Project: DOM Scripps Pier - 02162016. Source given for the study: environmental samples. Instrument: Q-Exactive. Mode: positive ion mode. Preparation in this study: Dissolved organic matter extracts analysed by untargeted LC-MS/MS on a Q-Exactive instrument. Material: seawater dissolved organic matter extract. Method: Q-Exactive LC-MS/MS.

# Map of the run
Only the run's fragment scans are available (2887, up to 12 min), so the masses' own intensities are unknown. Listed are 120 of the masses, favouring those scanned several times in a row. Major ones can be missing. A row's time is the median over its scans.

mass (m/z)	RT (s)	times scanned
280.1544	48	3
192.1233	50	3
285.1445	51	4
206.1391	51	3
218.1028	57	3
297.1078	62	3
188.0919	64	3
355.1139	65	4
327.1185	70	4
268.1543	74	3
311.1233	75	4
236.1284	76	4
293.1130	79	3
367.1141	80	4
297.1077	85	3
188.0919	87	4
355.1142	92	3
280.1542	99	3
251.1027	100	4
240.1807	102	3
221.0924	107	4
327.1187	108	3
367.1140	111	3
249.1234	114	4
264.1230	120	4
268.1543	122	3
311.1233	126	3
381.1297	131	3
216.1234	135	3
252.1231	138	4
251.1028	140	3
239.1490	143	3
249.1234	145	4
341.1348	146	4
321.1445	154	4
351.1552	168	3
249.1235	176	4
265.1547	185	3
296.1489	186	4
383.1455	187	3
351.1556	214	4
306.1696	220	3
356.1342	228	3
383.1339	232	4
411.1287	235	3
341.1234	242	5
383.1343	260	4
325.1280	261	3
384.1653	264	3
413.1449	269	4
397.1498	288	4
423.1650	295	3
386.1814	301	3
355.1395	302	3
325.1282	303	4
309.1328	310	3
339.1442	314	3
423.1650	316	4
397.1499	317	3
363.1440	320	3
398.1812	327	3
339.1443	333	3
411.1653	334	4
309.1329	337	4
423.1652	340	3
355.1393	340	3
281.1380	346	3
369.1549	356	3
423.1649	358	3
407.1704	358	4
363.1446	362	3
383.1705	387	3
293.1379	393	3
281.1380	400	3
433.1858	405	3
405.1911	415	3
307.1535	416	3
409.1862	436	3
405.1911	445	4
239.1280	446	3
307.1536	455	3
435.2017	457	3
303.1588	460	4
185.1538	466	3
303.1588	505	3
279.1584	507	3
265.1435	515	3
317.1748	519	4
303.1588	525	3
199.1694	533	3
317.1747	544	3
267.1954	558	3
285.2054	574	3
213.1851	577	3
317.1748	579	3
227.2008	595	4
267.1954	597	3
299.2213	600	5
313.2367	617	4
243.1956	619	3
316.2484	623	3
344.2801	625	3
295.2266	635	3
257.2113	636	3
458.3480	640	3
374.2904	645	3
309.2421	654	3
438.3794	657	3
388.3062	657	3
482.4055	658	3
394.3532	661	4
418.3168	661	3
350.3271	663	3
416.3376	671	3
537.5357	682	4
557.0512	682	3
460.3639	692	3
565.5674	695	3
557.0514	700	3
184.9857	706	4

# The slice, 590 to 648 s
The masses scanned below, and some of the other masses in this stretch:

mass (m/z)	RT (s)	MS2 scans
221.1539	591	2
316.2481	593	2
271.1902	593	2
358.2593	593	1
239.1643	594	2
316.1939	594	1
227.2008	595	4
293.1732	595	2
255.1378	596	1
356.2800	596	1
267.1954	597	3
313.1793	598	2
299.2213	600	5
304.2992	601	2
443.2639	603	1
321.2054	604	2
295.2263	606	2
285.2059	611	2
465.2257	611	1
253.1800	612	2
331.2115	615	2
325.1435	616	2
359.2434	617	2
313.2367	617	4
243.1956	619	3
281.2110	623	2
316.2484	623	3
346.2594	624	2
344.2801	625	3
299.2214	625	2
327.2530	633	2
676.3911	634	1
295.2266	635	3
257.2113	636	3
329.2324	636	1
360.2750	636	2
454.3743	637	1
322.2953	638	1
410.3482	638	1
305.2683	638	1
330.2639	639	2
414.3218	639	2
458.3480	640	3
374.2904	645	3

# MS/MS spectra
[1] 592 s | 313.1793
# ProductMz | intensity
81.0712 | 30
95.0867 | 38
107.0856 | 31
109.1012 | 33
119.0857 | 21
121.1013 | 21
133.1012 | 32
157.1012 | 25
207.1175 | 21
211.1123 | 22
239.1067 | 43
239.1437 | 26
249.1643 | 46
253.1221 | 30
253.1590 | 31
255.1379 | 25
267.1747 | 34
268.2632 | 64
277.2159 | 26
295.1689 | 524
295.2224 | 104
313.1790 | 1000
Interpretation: Peaks explained: 295.1689 C20H23O2+, 249.1643 C19H21+, 239.1067 C16H15O2+. Composition C20H25O3+; not identified further.

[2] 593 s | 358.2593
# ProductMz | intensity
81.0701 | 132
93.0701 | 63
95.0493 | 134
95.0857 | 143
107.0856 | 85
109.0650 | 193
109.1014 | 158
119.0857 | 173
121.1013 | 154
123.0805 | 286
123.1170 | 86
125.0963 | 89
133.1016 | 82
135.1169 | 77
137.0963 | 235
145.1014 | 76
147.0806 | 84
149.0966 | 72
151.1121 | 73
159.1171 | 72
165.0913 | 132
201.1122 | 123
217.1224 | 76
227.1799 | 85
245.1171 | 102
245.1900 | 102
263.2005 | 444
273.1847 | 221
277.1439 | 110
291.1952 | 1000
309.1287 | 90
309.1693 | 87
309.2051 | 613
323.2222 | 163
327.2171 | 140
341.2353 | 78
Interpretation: Assigned ions: 291.1952 C18H27O3+, 263.2005 C17H27O2+. C19H36NO5+; most likely C19H32O5 as [M+NH4]+. No structure assigned.

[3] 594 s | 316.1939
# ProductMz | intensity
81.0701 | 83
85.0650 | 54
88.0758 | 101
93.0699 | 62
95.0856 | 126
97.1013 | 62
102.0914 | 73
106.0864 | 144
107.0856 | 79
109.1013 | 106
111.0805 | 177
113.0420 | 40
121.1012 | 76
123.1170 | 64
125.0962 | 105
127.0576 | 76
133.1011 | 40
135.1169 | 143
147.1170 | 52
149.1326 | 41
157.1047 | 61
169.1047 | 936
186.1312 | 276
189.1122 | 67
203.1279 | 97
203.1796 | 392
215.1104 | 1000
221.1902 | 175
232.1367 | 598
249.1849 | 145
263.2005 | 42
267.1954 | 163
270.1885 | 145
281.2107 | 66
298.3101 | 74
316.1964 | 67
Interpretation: Assigned product ions: 232.1367 C11H22NO2S+, 215.1104 C11H19O2S+, 169.1047 C10H17S+. C16H30NO3S+; most likely C16H29NO3S as [M+H]+. No structure assigned.

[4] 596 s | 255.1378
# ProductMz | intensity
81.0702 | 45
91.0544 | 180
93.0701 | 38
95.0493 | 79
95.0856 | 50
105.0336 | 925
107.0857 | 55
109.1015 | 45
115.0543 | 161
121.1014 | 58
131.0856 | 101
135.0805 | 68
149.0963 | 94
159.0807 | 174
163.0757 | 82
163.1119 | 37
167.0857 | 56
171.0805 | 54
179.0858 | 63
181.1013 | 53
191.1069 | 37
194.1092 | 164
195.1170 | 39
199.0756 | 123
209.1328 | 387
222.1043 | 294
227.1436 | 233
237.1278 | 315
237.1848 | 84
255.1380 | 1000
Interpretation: Fragment formulas: 237.1278 C17H17O+, 227.1436 C16H19O+, 209.1328 C16H17+, 105.0336 C7H5O+. Composition C17H19O2+; not identified further.

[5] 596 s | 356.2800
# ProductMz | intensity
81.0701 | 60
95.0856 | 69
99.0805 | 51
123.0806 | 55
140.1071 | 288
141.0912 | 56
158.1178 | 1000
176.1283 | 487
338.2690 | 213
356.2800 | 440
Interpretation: Assigned product ions: 176.1283 C8H18NO3+, 158.1178 C8H16NO2+. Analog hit: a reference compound | CC(C)CC1NC(=O)CCCCCCCC(C)OC(=O)CC1O | [M+H]+ | delta +28.0313 | +C2H4. Likely C20H37NO4, observed as [M+H]+. The formula is firmer than the structure.

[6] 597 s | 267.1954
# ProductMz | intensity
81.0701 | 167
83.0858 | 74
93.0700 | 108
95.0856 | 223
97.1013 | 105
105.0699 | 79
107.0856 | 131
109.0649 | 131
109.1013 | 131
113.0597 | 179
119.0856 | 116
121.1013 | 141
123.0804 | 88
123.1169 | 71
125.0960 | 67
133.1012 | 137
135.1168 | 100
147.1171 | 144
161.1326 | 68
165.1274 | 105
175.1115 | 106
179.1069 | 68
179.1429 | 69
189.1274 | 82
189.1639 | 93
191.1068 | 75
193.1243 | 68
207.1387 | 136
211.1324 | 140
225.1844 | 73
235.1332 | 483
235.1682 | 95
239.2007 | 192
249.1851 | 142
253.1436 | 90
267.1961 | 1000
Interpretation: Assigned product ions: 249.1851 C16H25O2+, 239.2007 C15H27O2+, 147.1171 C11H15+, 113.0597 C6H9O2+, 95.0856 C7H11+, 81.0701 C6H9+. Composition C16H27O3+; not identified further.

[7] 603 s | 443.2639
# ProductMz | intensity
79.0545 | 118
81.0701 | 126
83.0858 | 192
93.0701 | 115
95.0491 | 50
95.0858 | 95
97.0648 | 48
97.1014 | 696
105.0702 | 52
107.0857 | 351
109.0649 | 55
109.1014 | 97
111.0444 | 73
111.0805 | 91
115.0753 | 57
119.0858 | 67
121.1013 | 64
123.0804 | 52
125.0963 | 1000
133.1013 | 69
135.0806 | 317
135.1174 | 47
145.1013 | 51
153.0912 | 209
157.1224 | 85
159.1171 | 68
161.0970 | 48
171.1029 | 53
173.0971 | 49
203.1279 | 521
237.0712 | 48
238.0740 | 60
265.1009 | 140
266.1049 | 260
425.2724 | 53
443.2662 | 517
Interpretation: Fragment formulas: 125.0963 C8H13O+, 97.1014 C7H13+. C23H39O8+; most likely C23H38O8 as [M+H]+. No structure assigned.

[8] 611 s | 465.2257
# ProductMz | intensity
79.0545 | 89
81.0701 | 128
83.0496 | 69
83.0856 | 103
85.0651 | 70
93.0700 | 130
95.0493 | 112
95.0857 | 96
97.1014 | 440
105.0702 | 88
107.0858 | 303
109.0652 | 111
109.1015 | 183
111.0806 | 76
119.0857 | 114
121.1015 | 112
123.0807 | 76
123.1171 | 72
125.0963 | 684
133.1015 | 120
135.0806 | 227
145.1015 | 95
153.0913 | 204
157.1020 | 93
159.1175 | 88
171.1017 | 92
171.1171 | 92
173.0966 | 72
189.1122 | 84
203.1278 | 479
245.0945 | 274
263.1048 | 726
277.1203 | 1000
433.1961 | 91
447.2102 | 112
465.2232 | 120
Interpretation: Ranked ion formulas (unconfirmed): C21H38O9P+, score 0.54. The first would be C21H37O9P as [M+H]+. Assuming C21H38O9P+: fragments: 277.1203 C12H22O5P+, 263.1048 C11H20O5P+, 125.0963 C8H13O+.

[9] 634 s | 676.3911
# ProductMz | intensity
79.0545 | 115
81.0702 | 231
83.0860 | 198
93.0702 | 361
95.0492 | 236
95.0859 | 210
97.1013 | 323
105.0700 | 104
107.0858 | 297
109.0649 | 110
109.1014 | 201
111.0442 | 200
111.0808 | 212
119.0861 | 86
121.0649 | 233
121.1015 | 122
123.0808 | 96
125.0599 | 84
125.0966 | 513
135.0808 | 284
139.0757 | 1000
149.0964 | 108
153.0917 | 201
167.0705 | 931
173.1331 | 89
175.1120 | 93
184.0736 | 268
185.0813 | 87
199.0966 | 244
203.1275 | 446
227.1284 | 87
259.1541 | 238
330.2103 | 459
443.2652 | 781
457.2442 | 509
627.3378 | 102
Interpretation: Fragments: 457.2442 C23H37O9+, 443.2652 C23H39O8+, 203.1275 C10H19O4+, 167.0705 C9H11O3+, 139.0757 C8H11O2+, 125.0966 C8H13O+. Best ion formula, uncertain: C33H58NO13+.

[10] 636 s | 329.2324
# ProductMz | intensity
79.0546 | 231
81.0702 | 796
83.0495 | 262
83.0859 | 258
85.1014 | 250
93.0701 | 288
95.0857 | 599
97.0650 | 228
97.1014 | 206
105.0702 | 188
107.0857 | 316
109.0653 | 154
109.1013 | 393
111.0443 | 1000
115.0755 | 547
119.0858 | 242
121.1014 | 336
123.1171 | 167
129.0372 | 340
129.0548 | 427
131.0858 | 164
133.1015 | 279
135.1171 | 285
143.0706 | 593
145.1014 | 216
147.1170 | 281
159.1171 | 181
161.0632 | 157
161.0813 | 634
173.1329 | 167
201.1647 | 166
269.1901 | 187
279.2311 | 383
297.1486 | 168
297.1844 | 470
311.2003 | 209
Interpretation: Assigned product ions: 111.0443 C6H7O2+, 81.0702 C6H9+. C18H33O5+; most likely C18H32O5 as [M+H]+. No structure assigned.

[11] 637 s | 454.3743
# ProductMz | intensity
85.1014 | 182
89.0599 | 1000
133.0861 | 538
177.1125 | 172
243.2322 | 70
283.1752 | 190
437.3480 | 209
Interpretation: Peaks explained: 437.3480 C23H49O7+, 283.1752 C12H27O7+, 133.0861 C6H13O3+, 89.0599 C4H9O2+. Tentatively CCCCCCCCCCCOCCOCCOCCOCCOCCOCCO or a related isomer (C23H48O7, [M+NH4]+). Class: Organooxygen compounds.

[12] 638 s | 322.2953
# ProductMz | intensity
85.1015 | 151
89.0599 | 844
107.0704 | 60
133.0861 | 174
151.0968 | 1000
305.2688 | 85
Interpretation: Assigned ions: 305.2688 C17H37O4+, 151.0968 C6H15O4+, 107.0704 C4H11O3+, 85.1015 C6H13+. Tentatively 2-[2-(2-undecoxyethoxy)ethoxy]ethanol, CCCCCCCCCCCOCCOCCOCCO or a related isomer (C17H36O4, [M+NH4]+). Class: Organooxygen compounds.

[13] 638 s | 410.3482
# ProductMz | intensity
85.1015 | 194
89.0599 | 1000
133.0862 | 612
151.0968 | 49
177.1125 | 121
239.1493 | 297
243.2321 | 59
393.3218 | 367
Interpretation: Peaks explained: 393.3218 C21H45O6+, 239.1493 C10H23O6+. Tentatively 2-[2-[2-[2-(2-undecoxyethoxy)ethoxy]ethoxy]ethoxy]ethanol, CCCCCCCCCCCOCCOCCOCCOCCOCCO or a related isomer (C21H44O6, [M+NH4]+). Class: Organooxygen compounds.

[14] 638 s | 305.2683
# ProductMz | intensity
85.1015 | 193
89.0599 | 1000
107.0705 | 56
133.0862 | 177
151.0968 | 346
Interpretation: Appears at about the same time as scan 12, and the two masses fit one molecule, C17H36O4, as [M+NH4]+ there and [M+H]+ here. Assigned ions: 151.0968 C6H15O4+, 107.0705 C4H11O3+, 85.1015 C6H13+. [M+H]+ of C17H36O4; probably 2-[2-(2-undecoxyethoxy)ethoxy]ethanol, CCCCCCCCCCCOCCOCCOCCO or a near isomer. Class: Organooxygen compounds.

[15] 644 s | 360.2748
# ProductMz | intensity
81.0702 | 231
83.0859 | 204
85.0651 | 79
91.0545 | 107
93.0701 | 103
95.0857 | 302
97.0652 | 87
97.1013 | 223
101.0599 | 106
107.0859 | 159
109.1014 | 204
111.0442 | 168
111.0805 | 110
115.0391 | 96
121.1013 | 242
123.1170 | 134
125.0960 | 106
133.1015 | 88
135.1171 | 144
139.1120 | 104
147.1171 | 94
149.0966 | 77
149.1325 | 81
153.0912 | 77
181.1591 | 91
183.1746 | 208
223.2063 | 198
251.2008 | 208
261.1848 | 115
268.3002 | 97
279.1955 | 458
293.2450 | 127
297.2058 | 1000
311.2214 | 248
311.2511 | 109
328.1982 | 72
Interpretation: Assigned product ions: 297.2058 C17H29O4+, 279.1955 C17H27O3+. C19H38NO5+; most likely C19H34O5 as [M+NH4]+. No structure assigned.

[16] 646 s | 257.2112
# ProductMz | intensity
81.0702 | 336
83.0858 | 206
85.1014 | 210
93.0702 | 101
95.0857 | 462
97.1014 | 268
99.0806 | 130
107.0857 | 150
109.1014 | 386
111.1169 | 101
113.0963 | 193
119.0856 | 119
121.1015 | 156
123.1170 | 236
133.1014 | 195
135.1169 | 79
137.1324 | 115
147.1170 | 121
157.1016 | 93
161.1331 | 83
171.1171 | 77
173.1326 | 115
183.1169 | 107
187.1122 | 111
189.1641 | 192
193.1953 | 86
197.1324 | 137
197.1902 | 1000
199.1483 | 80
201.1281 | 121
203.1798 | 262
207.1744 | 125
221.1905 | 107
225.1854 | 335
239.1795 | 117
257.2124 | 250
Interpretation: Peaks explained: 197.1902 C13H25O+, 109.1014 C8H13+, 95.0857 C7H11+, 81.0702 C6H9+. C15H29O3+; most likely C15H28O3 as [M+H]+. No structure assigned.

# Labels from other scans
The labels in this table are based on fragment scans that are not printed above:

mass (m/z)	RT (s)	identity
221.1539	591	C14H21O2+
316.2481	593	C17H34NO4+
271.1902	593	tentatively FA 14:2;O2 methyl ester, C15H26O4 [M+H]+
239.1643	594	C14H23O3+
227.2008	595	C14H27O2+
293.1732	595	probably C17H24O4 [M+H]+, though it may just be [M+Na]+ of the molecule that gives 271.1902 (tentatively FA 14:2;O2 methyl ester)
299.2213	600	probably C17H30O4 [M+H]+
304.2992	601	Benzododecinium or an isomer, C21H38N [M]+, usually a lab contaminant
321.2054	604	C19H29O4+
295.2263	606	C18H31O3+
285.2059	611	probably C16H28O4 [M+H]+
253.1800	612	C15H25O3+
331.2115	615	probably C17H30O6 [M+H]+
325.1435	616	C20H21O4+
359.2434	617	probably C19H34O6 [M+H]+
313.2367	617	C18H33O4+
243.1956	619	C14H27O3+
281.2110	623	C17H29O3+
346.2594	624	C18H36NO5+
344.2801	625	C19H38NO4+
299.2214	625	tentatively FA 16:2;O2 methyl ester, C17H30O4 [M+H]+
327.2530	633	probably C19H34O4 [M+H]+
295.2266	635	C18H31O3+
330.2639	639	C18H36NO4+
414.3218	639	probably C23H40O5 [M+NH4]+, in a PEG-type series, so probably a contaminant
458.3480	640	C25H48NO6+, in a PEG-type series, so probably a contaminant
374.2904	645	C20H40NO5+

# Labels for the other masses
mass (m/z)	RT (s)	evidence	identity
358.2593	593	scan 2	probably C19H32O5 [M+NH4]+
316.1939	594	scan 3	probably C16H29NO3S [M+H]+
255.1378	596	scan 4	C17H19O2+
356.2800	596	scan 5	probably C20H37NO4 [M+H]+
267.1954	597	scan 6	C16H27O3+
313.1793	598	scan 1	C20H25O3+
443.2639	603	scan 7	probably C23H38O8 [M+H]+
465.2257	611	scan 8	unknown
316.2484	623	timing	probably [M+NH4]+ of the molecule that gives 299.2214 (tentatively FA 16:2;O2 methyl ester)
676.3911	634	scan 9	tentatively C33H58NO13+
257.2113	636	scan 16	probably C15H28O3 [M+H]+
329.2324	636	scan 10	probably C18H32O5 [M+H]+
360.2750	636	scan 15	probably C19H34O5 [M+NH4]+
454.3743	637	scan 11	tentatively CCCCCCCCCCCOCCOCCOCCOCCOCCOCCO or an isomer, C23H48O7 [M+NH4]+, usually a lab contaminant
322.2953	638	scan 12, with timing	probably [M+NH4]+ of the molecule that gives 305.2683 (likely 2-[2-(2-undecoxyethoxy)ethoxy]ethanol or an isomer), usually a lab contaminant
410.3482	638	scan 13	tentatively 2-[2-[2-[2-(2-undecoxyethoxy)ethoxy]ethoxy]ethoxy]ethanol or an isomer, C21H44O6 [M+NH4]+, usually a lab contaminant
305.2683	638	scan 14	likely 2-[2-(2-undecoxyethoxy)ethoxy]ethanol or an isomer, C17H36O4 [M+H]+, usually a lab contaminant

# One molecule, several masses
- At 625 s, 2 masses probably come from one molecule, tentatively FA 16:2;O2 methyl ester (C17H30O4): 299.2214 [M+H]+ and 316.2484 [M+NH4]+.
- At 638 s, 2 masses probably come from one molecule, likely 2-[2-(2-undecoxyethoxy)ethoxy]ethanol or an isomer (C17H36O4), usually a lab contaminant: 305.2683 [M+H]+ and 322.2953 [M+NH4]+.